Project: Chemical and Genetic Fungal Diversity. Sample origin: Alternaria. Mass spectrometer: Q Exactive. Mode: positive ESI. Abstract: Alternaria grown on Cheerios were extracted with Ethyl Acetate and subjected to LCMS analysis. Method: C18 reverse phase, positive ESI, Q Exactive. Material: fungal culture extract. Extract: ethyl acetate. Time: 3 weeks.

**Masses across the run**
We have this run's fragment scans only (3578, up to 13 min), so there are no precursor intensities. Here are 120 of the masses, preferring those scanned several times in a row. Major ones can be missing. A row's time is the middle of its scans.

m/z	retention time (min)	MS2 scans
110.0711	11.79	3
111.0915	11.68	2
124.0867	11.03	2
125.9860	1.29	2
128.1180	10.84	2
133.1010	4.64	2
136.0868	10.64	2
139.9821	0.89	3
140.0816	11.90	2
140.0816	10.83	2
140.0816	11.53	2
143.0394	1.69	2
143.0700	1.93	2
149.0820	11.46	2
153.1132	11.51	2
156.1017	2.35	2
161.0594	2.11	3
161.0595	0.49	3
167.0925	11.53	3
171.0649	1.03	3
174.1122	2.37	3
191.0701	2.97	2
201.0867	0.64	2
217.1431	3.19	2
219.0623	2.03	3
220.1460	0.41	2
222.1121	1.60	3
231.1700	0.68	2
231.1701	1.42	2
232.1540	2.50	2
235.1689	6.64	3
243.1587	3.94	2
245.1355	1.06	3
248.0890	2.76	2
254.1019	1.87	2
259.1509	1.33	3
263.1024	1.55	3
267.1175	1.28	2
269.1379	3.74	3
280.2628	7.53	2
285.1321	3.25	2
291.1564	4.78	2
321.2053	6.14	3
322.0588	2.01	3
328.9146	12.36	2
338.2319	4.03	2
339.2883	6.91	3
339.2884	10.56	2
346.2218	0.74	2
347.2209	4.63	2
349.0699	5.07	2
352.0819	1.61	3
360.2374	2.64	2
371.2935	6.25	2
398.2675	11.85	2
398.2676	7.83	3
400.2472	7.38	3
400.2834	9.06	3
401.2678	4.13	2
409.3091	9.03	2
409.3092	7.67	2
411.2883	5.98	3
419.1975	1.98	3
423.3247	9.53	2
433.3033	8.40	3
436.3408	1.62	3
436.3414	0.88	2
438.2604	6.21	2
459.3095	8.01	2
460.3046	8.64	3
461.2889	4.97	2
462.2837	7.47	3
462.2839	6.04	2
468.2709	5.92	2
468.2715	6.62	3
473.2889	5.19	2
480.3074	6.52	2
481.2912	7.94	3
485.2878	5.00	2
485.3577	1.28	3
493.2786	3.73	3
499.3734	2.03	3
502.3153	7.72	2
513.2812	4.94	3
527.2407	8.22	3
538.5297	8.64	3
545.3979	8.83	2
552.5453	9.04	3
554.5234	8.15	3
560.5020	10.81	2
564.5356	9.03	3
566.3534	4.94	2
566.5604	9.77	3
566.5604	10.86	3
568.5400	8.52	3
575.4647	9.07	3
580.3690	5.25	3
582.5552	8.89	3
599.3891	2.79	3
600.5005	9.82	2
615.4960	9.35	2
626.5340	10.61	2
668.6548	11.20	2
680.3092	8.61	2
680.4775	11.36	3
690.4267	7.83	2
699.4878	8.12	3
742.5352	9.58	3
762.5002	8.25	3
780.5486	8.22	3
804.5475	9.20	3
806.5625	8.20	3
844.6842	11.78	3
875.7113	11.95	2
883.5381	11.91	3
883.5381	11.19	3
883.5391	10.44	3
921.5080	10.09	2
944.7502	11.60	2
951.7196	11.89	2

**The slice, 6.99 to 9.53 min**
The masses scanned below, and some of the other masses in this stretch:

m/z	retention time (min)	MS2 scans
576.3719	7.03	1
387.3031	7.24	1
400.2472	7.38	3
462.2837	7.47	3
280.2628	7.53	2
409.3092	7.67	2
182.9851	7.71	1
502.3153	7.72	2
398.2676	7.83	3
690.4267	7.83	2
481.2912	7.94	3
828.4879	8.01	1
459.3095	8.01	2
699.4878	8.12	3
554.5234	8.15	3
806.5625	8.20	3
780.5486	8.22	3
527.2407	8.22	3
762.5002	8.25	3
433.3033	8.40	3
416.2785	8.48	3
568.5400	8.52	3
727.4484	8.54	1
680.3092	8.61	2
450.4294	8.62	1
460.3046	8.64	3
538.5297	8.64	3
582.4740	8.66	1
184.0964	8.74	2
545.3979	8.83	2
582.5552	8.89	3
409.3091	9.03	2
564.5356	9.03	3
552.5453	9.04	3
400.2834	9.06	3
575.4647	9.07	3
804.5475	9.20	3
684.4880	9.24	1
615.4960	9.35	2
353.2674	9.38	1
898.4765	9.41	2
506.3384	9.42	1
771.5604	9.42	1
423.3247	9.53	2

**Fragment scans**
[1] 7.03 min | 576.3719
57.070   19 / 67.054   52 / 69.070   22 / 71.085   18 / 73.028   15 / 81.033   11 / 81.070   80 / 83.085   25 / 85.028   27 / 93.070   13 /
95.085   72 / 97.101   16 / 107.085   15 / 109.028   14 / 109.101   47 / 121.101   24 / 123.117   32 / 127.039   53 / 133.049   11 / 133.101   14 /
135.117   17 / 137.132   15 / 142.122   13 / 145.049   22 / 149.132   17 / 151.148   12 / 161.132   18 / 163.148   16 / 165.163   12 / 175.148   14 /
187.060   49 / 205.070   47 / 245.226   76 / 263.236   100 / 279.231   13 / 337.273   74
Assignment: Likely formula C29H50O10 ([M+NH4]+, ion C29H54NO10+).
Chance of each structure for C29H50O10 [M+NH4]+: CCCCCC=CCC=CCCCCCCCC(=O)OCC(O)COC1OC(COC(C)=O)C(O)C(O)C1O (in silico) (0.19) | none of these (0.81)
Assigned peaks: m/z 337.273 C21H37O3+ | m/z 279.231 C18H31O2+ | m/z 263.236 C18H31O+ | m/z 245.226 C18H29+ | m/z 205.070 C8H13O6+ | m/z 187.060 C8H11O5+ | m/z 175.148 C13H19+ | m/z 165.163 C12H21+ | m/z 163.148 C12H19+ | m/z 161.132 C12H17+ | m/z 151.148 C11H19+ | m/z 149.132 C11H17+ | m/z 145.049 C6H9O4+ | m/z 137.132 C10H17+ | m/z 135.117 C10H15+ | m/z 133.101 C10H13+ | m/z 133.049 C5H9O4+ | m/z 127.039 C6H7O3+ | m/z 123.117 C9H15+ | m/z 109.101 C8H13+ | m/z 109.028 C6H5O2+ | m/z 107.085 C8H11+ | m/z 97.101 C7H13+ | m/z 95.085 C7H11+ | m/z 93.070 C7H9+ | m/z 85.028 C4H5O2+ | m/z 83.085 C6H11+ | m/z 81.070 C6H9+ | m/z 81.033 C5H5O+ | m/z 73.028 C3H5O2+ | m/z 71.085 C5H11+ | m/z 69.070 C5H9+ | m/z 67.054 C5H7+ | m/z 57.070 C4H9+

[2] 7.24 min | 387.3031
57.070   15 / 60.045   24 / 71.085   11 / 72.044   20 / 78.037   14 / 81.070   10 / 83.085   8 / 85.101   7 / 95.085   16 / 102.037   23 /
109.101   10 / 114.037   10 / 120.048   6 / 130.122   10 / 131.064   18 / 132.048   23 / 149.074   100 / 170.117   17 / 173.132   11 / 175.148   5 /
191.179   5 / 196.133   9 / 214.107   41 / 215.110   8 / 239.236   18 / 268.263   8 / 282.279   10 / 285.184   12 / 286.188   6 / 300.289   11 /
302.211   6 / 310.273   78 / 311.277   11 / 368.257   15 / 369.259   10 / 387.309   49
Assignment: Likely formula C21H42N2O2S ([M+H]+, ion C21H43N2O2S+).
Chance of each structure for C21H42N2O2S [M+H]+: CCCCCCCCCCCCCCCC(=O)NCCC(=O)NCCS (in silico) (0.14) | none of these (0.86)
Assigned peaks: m/z 310.273 C19H36NO2+ loss of C2H7NS | m/z 300.289 C18H38NO2+ loss of C3H5NS | m/z 282.279 C18H36NO+ loss of C3H7NOS | m/z 268.263 C17H34NO+ loss of C4H9NOS | m/z 239.236 C16H31O+ loss of C5H12N2OS | m/z 196.133 C11H18NO2+ | m/z 191.179 C14H23+ | m/z 175.148 C13H19+ | m/z 173.132 C13H17+ | m/z 170.117 C9H16NO2+ | m/z 149.074 C5H13N2OS+ | m/z 132.048 C5H10NOS+ | m/z 131.064 C5H11N2S+ | m/z 130.122 C7H16NO+ | m/z 120.048 C4H10NOS+ | m/z 114.037 C5H8NS+ | m/z 109.101 C8H13+ | m/z 102.037 C4H8NS+ | m/z 95.085 C7H11+ | m/z 85.101 C6H13+ | m/z 83.085 C6H11+ | m/z 81.070 C6H9+ | m/z 78.037 C2H8NS+ | m/z 72.044 C3H6NO+ | m/z 71.085 C5H11+ | m/z 60.045 C2H6NO+ | m/z 57.070 C4H9+

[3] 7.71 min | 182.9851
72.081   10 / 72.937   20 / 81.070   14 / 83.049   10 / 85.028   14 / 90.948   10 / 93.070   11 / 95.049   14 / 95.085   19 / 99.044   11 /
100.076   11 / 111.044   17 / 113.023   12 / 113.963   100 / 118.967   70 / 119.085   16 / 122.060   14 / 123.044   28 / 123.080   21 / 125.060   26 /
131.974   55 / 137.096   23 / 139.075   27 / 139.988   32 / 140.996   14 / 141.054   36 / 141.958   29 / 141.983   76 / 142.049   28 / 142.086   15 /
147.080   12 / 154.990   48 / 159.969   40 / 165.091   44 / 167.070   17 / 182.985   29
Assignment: Reads as inorganic or metal-containing ion. This scan alone may not settle the call.

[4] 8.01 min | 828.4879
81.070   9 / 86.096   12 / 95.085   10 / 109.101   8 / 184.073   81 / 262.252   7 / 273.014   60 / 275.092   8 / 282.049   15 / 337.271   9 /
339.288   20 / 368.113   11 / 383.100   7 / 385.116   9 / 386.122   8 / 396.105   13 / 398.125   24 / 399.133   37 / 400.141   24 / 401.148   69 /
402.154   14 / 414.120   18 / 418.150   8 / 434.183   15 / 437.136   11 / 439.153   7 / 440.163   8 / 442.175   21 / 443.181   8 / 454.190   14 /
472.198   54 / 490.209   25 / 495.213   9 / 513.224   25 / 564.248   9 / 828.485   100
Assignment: Small ions: 109.101 C8H13+, 95.085 C7H11+, 86.096 C5H12N+, 81.070 C6H9+.

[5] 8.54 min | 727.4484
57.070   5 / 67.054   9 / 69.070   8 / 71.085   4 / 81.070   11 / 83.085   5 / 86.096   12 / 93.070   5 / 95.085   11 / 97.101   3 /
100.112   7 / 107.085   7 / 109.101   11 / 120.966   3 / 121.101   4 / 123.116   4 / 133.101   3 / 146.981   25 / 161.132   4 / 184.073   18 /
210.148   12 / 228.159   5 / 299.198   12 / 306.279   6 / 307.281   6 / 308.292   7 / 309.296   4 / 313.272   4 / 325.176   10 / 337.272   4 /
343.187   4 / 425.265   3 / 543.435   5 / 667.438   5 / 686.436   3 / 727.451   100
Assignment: Small ions: 161.132 C12H17+, 133.101 C10H13+, 123.116 C9H15+, 109.101 C8H13+, 107.085 C8H11+, 100.112 C6H14N+, 97.101 C7H13+, 95.085 C7H11+, 93.070 C7H9+, 86.096 C5H12N+, 83.085 C6H11+, 81.070 C6H9+, 71.085 C5H11+, 69.070 C5H9+, 67.054 C5H7+, 57.070 C4H9+.

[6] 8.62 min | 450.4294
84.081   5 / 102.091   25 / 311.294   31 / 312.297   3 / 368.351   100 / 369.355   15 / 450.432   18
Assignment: Composition C29H56NO2+; not identified further.
Assigned peaks: m/z 450.432 precursor | m/z 368.351 C23H46NO2+ loss of C6H10 | m/z 311.294 C20H39O2+ loss of C9H17N | m/z 102.091 C5H12NO+ | m/z 84.081 C5H10N+

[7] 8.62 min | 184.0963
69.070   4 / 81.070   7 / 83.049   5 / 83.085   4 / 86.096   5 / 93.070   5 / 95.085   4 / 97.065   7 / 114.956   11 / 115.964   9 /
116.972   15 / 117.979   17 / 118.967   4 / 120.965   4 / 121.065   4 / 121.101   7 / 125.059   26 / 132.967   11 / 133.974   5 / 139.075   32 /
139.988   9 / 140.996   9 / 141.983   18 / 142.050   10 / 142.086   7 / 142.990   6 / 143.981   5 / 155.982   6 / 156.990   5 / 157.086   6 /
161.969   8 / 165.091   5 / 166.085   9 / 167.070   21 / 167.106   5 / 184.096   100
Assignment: Composition C9H14NO3+; not identified further.
Assigned peaks: m/z 184.096 precursor | m/z 167.070 C9H11O3+ loss of NH3 | m/z 166.085 C9H12NO2+ loss of H2O | m/z 157.086 C8H13O3+ loss of HCN | m/z 142.086 C7H12NO2+ loss of C2H2O | m/z 142.050 C6H8NO3+ loss of C3H6 | m/z 139.075 C8H11O2+ loss of CH3NO | m/z 125.059 C7H9O2+ loss of C2H5NO | m/z 121.065 C8H9O+ loss of CH5NO2 | m/z 97.065 C6H9O+ loss of C3H5NO2 | m/z 95.085 C7H11+ loss of C2H3NO3 | m/z 93.070 C7H9+ loss of C2H5NO3 | m/z 86.096 C5H12N+ loss of C4H2O3 | m/z 83.085 C6H11+ loss of C3H3NO3 | m/z 83.049 C5H7O+ loss of C4H7NO2 | m/z 81.070 C6H9+ loss of C3H5NO3 | m/z 69.070 C5H9+ loss of C4H5NO3

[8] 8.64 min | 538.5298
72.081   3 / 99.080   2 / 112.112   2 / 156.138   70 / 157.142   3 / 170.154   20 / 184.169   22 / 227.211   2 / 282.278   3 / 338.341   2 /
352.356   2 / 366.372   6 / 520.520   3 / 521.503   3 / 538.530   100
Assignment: Likely formula C33H67N3O2 ([M+H]+, ion C33H68N3O2+). Likely class: Fatty Acyls.
Assigned peaks: m/z 538.530 precursor | m/z 521.503 C33H65N2O2+ loss of NH3 | m/z 366.372 C24H48NO+ loss of C9H20N2O | m/z 282.278 C18H36NO+ | m/z 184.169 C11H22NO+ | m/z 170.154 C10H20NO+ | m/z 156.138 C9H18NO+ | m/z 72.081 C4H10N+

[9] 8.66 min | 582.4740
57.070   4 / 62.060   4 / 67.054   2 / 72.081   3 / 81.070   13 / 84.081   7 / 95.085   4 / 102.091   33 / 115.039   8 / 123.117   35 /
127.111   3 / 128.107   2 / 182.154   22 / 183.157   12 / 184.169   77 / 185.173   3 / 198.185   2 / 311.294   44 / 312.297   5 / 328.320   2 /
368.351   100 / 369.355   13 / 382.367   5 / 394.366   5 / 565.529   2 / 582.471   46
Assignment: Composition C34H64NO6+; not identified further.
Assigned peaks: m/z 582.471 precursor | m/z 394.366 C25H48NO2+ loss of C9H16O4 | m/z 382.367 C24H48NO2+ | m/z 368.351 C23H46NO2+ | m/z 311.294 C20H39O2+ | m/z 184.169 C11H22NO+ | m/z 182.154 C11H20NO+ | m/z 123.117 C9H15+ | m/z 115.039 C5H7O3+ | m/z 102.091 C5H12NO+ | m/z 84.081 C5H10N+ | m/z 81.070 C6H9+ | m/z 62.060 C2H8NO+ | m/z 57.070 C4H9+

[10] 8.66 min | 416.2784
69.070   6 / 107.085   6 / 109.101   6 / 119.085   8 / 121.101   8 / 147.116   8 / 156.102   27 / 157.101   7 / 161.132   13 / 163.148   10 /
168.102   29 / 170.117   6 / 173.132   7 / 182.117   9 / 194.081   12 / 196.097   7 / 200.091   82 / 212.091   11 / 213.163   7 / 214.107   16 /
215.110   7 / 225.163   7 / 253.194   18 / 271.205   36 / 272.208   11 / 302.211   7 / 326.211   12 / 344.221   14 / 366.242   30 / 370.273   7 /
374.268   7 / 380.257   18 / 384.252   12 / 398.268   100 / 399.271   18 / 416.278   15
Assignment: Likely formula C25H37NO4 ([M+H]+, ion C25H38NO4+).
Chance of each structure for C25H37NO4 [M+H]+: CC1CC(C)C2C(C=CC(C3(C)OC3C)C2C(=O)C2=C(O)C(C(C)C)N(C)C2=O)C1 (0.22) | none of these (0.78)
Assigned peaks: m/z 416.278 precursor | m/z 398.268 C25H36NO3+ loss of H2O | m/z 384.252 C24H34NO3+ loss of CH4O | m/z 380.257 C25H34NO2+ loss of 2 H2O | m/z 374.268 C23H36NO3+ loss of C2H2O | m/z 370.273 C24H36NO2+ loss of CH2O2 | m/z 366.242 C24H32NO2+ | m/z 344.221 C21H30NO3+ loss of C4H8O | m/z 326.211 C21H28NO2+ loss of C4H10O2 | m/z 302.211 C19H28NO2+ loss of C6H10O2 | m/z 271.205 C19H27O+ loss of C6H11NO3 | m/z 253.194 C19H25+ loss of C6H13NO4 | m/z 225.163 C17H21+ loss of C8H17NO4 | m/z 214.107 C10H16NO4+ | m/z 213.163 C16H21+ | m/z 212.091 C10H14NO4+ | m/z 200.091 C9H14NO4+ | m/z 196.097 C10H14NO3+ | m/z 194.081 C10H12NO3+ | m/z 182.117 C10H16NO2+ | m/z 173.132 C13H17+ | m/z 170.117 C9H16NO2+ | m/z 168.102 C9H14NO2+ | m/z 163.148 C12H19+ | m/z 161.132 C12H17+ | m/z 157.101 C12H13+ | m/z 156.102 C8H14NO2+ | m/z 147.116 C11H15+ | m/z 119.085 C9H11+ | m/z 109.101 C8H13+ | m/z 107.085 C8H11+ | m/z 69.070 C5H9+

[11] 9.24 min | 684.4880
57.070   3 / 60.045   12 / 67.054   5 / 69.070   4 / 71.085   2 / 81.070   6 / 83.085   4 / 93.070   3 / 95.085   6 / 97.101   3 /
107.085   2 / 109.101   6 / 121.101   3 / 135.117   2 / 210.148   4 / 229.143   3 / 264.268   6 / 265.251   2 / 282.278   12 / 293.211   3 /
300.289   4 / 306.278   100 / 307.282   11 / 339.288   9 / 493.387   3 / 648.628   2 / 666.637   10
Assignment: Small ions: 109.101 C8H13+, 95.085 C7H11+, 81.070 C6H9+, 60.045 C2H6NO+. Formula candidates: C34H70NO12+, score 0.47.

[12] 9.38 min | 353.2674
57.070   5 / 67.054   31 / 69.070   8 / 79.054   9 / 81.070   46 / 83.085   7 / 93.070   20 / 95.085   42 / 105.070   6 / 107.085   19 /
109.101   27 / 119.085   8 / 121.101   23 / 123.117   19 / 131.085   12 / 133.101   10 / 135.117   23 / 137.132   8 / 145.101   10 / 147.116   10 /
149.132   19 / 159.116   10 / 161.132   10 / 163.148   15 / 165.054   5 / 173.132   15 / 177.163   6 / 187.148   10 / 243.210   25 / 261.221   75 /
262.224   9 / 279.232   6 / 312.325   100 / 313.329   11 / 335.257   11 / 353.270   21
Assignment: Composition C21H37O4+; not identified further.
Assigned peaks: m/z 353.270 precursor | m/z 335.257 C21H35O3+ loss of H2O | m/z 279.232 C18H31O2+ loss of C3H6O2 | m/z 261.221 C18H29O+ loss of C3H8O3 | m/z 243.210 C18H27+ | m/z 187.148 C14H19+ | m/z 177.163 C13H21+ loss of C8H16O4 | m/z 173.132 C13H17+ | m/z 165.054 C9H9O3+ | m/z 163.148 C12H19+ loss of C9H18O4 | m/z 161.132 C12H17+ loss of C9H20O4 | m/z 159.116 C12H15+ | m/z 149.132 C11H17+ | m/z 147.116 C11H15+ | m/z 145.101 C11H13+ | m/z 137.132 C10H17+ | m/z 135.117 C10H15+ | m/z 133.101 C10H13+ | m/z 131.085 C10H11+ | m/z 123.117 C9H15+ | m/z 119.085 C9H11+ | m/z 109.101 C8H13+ | m/z 107.085 C8H11+ | m/z 105.070 C8H9+ | m/z 95.085 C7H11+ | m/z 93.070 C7H9+ | m/z 83.085 C6H11+ | m/z 81.070 C6H9+ | m/z 79.054 C6H7+ | m/z 69.070 C5H9+ | m/z 67.054 C5H7+ | m/z 57.070 C4H9+

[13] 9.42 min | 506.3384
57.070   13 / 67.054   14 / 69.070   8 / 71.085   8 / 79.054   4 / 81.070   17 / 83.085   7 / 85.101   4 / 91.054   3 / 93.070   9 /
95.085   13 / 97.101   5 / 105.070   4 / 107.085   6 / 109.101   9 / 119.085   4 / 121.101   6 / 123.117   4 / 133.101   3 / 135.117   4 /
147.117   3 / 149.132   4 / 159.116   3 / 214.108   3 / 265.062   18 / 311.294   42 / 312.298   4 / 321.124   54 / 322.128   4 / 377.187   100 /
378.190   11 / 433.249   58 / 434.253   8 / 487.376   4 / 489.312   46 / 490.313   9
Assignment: Best ion formula, uncertain: C29H49NO4P+.
Assigned peaks: m/z 489.312 C29H46O4P+ loss of NH3 | m/z 433.249 C25H38O4P+ loss of C4H11N | m/z 377.187 C21H30O4P+ loss of C8H19N | m/z 321.124 C17H22O4P+ loss of C12H27N | m/z 265.062 C13H14O4P+ | m/z 123.117 C9H15+ | m/z 109.101 C8H13+ | m/z 107.085 C8H11+ | m/z 97.101 C7H13+ | m/z 95.085 C7H11+ | m/z 93.070 C7H9+ | m/z 83.085 C6H11+ | m/z 81.070 C6H9+ | m/z 79.054 C6H7+ | m/z 71.085 C5H11+ | m/z 69.070 C5H9+ | m/z 67.054 C5H7+ | m/z 57.070 C4H9+

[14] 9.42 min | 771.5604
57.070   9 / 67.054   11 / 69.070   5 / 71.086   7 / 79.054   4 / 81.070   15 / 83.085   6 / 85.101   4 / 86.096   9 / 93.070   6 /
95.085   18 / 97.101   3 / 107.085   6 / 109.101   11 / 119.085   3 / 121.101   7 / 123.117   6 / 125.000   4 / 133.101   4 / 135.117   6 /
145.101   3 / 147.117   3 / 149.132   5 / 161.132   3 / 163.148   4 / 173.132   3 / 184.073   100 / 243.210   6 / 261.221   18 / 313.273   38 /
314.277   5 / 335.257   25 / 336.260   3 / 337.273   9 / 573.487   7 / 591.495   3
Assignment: Small ions: 135.117 C10H15+, 123.117 C9H15+, 109.101 C8H13+, 107.085 C8H11+, 95.085 C7H11+, 93.070 C7H9+, 86.096 C5H12N+, 83.085 C6H11+, 81.070 C6H9+, 71.086 C5H11+, 69.070 C5H9+, 67.054 C5H7+, 57.070 C4H9+.

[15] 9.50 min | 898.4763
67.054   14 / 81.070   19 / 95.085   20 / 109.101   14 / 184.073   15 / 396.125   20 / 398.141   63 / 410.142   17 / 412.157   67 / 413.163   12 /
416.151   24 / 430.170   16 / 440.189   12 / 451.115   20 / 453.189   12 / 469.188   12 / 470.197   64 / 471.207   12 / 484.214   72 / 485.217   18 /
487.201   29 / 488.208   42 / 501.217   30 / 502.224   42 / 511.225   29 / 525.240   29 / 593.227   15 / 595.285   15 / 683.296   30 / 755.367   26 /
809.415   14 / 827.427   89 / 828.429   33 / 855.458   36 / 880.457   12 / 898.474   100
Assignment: Small ions: 109.101 C8H13+, 95.085 C7H11+, 81.070 C6H9+, 67.054 C5H7+.

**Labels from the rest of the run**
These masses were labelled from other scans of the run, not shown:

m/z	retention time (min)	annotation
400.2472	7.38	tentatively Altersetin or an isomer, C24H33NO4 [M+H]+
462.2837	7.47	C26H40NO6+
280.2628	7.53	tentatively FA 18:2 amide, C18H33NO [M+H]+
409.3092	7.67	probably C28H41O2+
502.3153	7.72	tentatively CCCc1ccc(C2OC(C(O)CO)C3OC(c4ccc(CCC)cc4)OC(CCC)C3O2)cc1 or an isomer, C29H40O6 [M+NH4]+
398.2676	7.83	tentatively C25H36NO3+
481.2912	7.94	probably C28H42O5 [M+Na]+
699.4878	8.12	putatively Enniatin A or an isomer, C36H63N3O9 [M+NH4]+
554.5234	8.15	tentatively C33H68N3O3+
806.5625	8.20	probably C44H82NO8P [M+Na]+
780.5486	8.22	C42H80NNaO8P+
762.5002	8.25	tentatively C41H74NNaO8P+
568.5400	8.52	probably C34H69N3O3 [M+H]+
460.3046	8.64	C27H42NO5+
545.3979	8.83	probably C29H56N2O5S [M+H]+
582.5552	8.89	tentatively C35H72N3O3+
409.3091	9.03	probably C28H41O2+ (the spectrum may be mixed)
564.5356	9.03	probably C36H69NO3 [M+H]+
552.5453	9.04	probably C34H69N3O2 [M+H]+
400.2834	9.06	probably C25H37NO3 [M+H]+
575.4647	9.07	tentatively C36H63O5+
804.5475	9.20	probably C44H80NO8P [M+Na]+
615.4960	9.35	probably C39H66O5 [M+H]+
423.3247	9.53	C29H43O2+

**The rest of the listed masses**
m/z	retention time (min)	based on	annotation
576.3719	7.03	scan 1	probably C29H50O10 [M+NH4]+
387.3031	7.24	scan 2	probably C21H42N2O2S [M+H]+
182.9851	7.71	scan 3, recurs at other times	probably an inorganic or metal-containing ion (perhaps background, or a peak's tail)
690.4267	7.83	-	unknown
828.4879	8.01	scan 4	unknown
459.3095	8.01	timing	probably [M+H]+ of the molecule that gives 481.2912 (C28H42O5)
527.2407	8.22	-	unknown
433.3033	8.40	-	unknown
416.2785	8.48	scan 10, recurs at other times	probably C25H37NO4 [M+H]+ (perhaps background, or a peak's tail)
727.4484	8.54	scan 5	unknown
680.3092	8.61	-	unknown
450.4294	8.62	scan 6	C29H56NO2+
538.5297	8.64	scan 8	probably C33H67N3O2 [M+H]+
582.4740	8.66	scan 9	C34H64NO6+
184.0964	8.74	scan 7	C9H14NO3+
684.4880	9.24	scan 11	unknown
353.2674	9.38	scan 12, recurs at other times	C21H37O4+ (perhaps background, or a peak's tail)
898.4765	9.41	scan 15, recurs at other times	unknown (perhaps background, or a peak's tail)
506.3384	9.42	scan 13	tentatively C29H49NO4P+
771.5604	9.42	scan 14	unknown

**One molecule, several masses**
- At 7.94 min, 2 masses probably come from one molecule, C28H42O5: 481.2912 [M+Na]+ and 459.3095 [M+H]+.